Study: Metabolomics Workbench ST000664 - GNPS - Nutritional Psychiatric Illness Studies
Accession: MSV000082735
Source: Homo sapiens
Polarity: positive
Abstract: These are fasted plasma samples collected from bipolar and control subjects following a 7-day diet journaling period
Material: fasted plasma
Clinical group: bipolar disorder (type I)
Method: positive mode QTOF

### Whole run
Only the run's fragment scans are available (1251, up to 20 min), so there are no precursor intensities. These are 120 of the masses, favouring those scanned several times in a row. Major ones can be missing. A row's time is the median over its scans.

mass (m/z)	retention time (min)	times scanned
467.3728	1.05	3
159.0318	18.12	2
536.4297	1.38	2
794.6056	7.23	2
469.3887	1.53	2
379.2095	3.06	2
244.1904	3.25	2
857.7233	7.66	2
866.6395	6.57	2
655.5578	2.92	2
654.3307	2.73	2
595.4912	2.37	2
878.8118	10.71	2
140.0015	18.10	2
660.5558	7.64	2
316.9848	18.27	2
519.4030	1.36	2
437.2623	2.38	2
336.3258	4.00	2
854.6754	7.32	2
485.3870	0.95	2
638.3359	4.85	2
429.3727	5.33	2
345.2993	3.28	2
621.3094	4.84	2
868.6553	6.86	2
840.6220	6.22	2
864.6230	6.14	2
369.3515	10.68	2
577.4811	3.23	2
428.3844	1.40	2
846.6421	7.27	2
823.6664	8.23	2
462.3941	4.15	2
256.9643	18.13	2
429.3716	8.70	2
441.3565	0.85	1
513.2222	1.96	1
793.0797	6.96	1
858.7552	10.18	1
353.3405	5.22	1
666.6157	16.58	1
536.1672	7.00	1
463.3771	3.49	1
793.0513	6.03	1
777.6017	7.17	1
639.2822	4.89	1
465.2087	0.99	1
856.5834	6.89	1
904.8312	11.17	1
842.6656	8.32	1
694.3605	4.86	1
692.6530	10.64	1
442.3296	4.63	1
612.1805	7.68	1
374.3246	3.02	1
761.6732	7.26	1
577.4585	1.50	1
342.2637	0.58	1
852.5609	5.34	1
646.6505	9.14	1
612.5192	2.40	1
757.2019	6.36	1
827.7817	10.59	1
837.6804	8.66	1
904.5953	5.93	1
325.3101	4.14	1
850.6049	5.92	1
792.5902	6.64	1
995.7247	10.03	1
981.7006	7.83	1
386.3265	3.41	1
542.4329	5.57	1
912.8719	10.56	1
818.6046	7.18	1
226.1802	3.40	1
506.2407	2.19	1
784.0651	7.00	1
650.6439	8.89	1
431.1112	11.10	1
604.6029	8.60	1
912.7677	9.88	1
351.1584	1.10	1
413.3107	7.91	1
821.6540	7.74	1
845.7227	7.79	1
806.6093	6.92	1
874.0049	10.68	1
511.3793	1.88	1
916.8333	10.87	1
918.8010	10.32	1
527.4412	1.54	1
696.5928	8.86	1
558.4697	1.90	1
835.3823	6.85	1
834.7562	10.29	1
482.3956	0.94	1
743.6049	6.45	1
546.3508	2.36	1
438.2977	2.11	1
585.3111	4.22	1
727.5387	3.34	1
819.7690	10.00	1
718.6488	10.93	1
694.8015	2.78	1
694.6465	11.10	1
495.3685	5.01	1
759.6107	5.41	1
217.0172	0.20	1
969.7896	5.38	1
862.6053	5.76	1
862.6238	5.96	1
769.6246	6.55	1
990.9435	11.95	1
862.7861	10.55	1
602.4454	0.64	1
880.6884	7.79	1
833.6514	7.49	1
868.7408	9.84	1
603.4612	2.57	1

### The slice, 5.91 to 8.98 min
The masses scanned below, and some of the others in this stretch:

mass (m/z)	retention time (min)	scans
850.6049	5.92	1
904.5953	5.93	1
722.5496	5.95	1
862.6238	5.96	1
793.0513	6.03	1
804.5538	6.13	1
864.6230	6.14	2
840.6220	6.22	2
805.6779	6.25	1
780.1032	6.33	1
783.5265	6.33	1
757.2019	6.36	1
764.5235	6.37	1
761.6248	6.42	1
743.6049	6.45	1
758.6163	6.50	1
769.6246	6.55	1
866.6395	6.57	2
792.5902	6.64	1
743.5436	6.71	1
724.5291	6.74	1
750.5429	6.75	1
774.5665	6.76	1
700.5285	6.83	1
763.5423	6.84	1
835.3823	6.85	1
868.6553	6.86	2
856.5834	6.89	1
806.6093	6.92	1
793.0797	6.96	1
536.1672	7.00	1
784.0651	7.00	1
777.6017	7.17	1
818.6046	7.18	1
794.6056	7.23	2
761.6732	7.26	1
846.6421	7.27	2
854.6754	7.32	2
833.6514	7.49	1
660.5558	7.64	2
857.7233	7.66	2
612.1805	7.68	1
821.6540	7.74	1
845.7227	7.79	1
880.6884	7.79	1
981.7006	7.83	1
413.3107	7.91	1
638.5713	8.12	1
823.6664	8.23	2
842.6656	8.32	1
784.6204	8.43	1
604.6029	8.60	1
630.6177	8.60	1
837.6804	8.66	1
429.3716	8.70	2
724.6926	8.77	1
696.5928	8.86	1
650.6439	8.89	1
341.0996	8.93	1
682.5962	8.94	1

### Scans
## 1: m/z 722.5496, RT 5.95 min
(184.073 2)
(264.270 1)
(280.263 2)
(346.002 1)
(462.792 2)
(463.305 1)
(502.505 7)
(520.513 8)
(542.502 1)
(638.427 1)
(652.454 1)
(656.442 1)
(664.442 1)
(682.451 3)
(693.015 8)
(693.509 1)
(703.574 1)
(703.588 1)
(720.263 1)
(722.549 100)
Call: Tentative composition C40H78NNaO6P+. This ion alone may not settle the call.

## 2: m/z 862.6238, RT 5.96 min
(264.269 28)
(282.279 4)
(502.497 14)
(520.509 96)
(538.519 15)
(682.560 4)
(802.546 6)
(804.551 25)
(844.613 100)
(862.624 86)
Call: Tentatively the lipid Hex2Cer 34:1;O2 (C46H87NO13, [M+H]+).
Annotated peaks: 264.269 C18H34N+; 282.279 C18H36NO+; 502.497 C34H64NO+; 520.509 C34H66NO2+; 538.519 C34H68NO3+; 682.560 C40H76NO7+ (C6H12O6 lost); 804.551 C42H78NO13+ (C4H10 lost); 844.613 C46H86NO12+ (H2O lost); 862.624 precursor

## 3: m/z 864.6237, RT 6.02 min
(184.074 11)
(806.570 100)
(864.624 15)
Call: Tentative composition C46H88NO13+. What was isolated is the M+2 isotope of that ion.

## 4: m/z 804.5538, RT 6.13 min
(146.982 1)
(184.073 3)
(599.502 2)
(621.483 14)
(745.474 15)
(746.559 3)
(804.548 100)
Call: Composition C44H80NNaO8P+; not identified further. Likely class: Glycerophospholipids.
Annotated peaks: 146.982 C2H5NaO4P+; 804.548 precursor

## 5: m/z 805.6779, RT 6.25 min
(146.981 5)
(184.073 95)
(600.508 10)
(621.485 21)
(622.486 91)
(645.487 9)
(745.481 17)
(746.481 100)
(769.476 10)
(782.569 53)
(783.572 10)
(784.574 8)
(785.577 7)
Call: Tentative composition C45H94N2O7P+.

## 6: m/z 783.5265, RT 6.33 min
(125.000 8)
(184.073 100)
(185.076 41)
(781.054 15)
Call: Likely the lipid PC 34:6;O (C42H72NO9P, [M+NH4]+).
Annotated peaks: 125.000 C2H6O4P+; 184.073 C5H15NO4P+

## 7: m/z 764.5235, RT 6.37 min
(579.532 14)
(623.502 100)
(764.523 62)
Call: Composition C43H75NO8P+; not identified further.

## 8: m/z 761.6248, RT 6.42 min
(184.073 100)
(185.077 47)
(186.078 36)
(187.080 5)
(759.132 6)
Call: Likely the lipid PC O-35:1 (C43H86NO7P, [M+H]+). What was isolated is the M+1 isotope of that ion.

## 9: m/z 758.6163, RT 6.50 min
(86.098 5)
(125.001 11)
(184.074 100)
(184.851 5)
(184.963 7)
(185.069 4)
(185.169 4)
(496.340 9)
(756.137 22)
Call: Ion C42H85N3O6P+, likely [M+NH4]+ of C42H81N2O6P; structure open.
Annotated peaks: 125.001 C2H6O4P+; 184.074 C5H15NO4P+; 185.069 C4H14N2O4P+

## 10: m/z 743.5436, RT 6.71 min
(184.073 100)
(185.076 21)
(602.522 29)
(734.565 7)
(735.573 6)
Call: Tentative composition C41H77NO8P+. Likely class: Glycerophospholipids. What was isolated is the M+1 isotope of that ion.

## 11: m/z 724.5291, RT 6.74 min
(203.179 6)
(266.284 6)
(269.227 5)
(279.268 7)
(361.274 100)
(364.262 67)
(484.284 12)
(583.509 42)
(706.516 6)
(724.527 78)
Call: Tentatively the lipid PE O-36:5 (C41H74NO7P, [M+H]+).
Annotated peaks: 203.179 C15H23+; 266.284 C18H36N+; 269.227 C20H29+; 279.268 C19H35O+; 361.274 C23H37O3+; 364.262 C18H39NO4P+; 484.284 C25H43NO6P+; 583.509 C39H67O3+ (C2H8NO4P lost); 706.516 C41H73NO6P+ (H2O lost); 724.527 precursor

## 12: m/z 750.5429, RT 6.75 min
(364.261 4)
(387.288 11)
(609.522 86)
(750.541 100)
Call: Composition C43H77NO7P+; not identified further.

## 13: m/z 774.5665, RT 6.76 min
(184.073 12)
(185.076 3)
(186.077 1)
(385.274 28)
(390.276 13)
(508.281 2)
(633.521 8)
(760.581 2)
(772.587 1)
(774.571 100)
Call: Tentatively the lipid PS O-36:2 (C42H80NO9P, [M+H]+).
Annotated peaks: 184.073 C5H15NO4P+; 390.276 C20H41NO4P+; 633.521 C36H74O6P+ (C6H7NO3 lost); 774.571 precursor

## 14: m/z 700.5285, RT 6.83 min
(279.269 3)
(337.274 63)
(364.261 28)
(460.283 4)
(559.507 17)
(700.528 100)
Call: Tentatively the lipid PE O-34:3 (C39H74NO7P, [M+H]+).
Annotated peaks: 279.269 C19H35O+; 337.274 C21H37O3+; 364.261 C18H39NO4P+; 460.283 C23H43NO6P+; 559.507 C37H67O3+ (C2H8NO4P lost); 700.528 precursor

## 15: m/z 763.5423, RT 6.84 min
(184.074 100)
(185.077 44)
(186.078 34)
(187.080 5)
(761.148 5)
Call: Tentative composition C44H77NO7P+. What was isolated is the M+1 isotope of that ion.

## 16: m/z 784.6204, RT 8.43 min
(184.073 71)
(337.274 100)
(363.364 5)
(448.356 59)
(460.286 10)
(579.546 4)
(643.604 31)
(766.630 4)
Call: Composition C45H87NO7P+; not identified further. Likely class: Glycerophospholipids.
Annotated peaks: 184.073 C5H15NO4P+; 337.274 C21H37O3+; 363.364 C25H47O+; 448.356 C24H51NO4P+; 460.286 C23H43NO6P+; 643.604 C43H79O3+ (C2H8NO4P lost)

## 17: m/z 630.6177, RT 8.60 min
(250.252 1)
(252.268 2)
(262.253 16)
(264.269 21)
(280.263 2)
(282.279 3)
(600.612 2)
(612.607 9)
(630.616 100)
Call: Fragments are those of a ceramide. Mass fits Cer 42:2;O2, C42H81NO3, as [M+H-H2O]+.
Annotated peaks: 262.253 C18H32N+; 264.269 C18H34N+; 280.263 C18H34NO+; 282.279 C18H36NO+; 600.612 C41H78NO+ (CH2O lost); 612.607 C42H78NO+ (H2O lost); 630.616 precursor

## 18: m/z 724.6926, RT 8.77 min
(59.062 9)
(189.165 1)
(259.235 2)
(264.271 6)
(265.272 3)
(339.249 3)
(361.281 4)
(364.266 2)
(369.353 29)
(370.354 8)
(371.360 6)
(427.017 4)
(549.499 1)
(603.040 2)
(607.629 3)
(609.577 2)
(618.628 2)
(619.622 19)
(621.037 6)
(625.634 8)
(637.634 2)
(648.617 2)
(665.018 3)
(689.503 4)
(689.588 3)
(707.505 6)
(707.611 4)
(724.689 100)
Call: Level 3: CE 22:1 | C49H86O2 | [M+NH4]+.
Annotated peaks: 189.165 C14H21+; 369.353 C27H45+; 619.622 C45H79+ (C4H11NO2 lost); 637.634 C45H81O+ (C4H9NO lost)

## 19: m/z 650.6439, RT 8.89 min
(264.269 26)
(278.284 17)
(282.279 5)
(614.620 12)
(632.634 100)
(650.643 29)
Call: Composition C42H84NO3+; not identified further. Likely class: Sphingolipids.
Annotated peaks: 264.269 C18H34N+; 278.284 C19H36N+; 282.279 C18H36NO+; 632.634 C42H82NO2+ (H2O lost); 650.643 precursor

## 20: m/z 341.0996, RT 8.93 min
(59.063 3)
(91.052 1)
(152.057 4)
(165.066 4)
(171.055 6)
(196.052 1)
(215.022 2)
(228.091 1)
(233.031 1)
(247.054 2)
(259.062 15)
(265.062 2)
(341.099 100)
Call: No formula scored well. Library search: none.

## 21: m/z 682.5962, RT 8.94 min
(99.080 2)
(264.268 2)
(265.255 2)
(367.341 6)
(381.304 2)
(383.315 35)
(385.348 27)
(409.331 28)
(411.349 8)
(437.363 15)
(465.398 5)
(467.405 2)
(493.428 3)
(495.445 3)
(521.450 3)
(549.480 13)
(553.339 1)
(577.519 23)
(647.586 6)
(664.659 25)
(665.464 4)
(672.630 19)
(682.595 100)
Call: Precursor ion composition C41H80NO6+; no structure assigned.
Annotated peaks: 99.080 C6H11O+; 264.268 C18H34N+; 383.315 C23H43O4+; 409.331 C25H45O4+; 411.349 C25H47O4+; 437.363 C27H49O4+; 493.428 C31H57O4+ (C10H23NO2 lost); 549.480 C34H63NO4+•; 577.519 C37H69O4+ (C4H11NO2 lost); 647.586 C41H77NO4+•; 682.595 precursor

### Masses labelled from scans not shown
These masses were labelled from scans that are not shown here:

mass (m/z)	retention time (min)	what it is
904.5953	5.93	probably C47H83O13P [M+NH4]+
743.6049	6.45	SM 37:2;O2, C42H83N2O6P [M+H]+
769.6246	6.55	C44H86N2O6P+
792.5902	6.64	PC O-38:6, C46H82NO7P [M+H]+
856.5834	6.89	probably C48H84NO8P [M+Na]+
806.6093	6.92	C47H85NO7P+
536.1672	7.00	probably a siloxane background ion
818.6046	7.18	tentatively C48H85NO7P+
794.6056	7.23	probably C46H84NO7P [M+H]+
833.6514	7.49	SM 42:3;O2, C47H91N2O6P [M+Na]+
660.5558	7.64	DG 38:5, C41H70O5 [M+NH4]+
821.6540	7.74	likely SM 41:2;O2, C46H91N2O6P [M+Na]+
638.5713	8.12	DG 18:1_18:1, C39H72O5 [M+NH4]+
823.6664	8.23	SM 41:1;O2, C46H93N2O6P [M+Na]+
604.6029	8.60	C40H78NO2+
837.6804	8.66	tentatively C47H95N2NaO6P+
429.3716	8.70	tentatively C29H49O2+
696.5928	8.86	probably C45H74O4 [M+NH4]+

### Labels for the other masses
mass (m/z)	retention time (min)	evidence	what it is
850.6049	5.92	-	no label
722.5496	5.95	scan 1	tentatively C40H78NNaO6P+
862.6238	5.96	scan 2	tentatively Hex2Cer 34:1;O2, C46H87NO13 [M+H]+
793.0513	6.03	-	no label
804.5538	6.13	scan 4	C44H80NNaO8P+
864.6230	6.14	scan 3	perhaps an isotope peak of C46H88NO13+
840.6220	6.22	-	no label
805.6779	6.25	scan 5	tentatively C45H94N2O7P+
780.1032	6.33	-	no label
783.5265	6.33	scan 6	likely PC 34:6;O, C42H72NO9P [M+NH4]+
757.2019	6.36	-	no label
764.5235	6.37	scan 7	probably C43H75NO8P+
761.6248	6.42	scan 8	perhaps an isotope peak of C43H87NO7P+
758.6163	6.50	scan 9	probably C42H81N2O6P [M+NH4]+
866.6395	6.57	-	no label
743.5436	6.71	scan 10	perhaps an isotope peak of C41H77NO8P+
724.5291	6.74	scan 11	tentatively PE O-36:5, C41H74NO7P [M+H]+
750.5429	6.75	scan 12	probably C43H77NO7P+
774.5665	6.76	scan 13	tentatively PS O-36:2, C42H80NO9P [M+H]+
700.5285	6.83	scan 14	tentatively PE O-34:3, C39H74NO7P [M+H]+
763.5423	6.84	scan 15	perhaps an isotope peak of C44H77NO7P+
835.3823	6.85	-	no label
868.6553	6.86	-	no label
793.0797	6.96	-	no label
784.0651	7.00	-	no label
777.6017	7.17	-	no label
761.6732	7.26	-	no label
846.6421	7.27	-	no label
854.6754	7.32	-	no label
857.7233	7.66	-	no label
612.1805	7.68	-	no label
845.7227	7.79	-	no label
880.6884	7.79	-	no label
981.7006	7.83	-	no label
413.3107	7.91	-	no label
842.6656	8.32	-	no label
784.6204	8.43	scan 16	C45H87NO7P+
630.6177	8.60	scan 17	Cer 42:2;O2, C42H81NO3 [M+H-H2O]+
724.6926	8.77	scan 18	CE 22:1, C49H86O2 [M+NH4]+
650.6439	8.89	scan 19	C42H84NO3+
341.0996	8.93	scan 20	no label
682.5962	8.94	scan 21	C41H80NO6+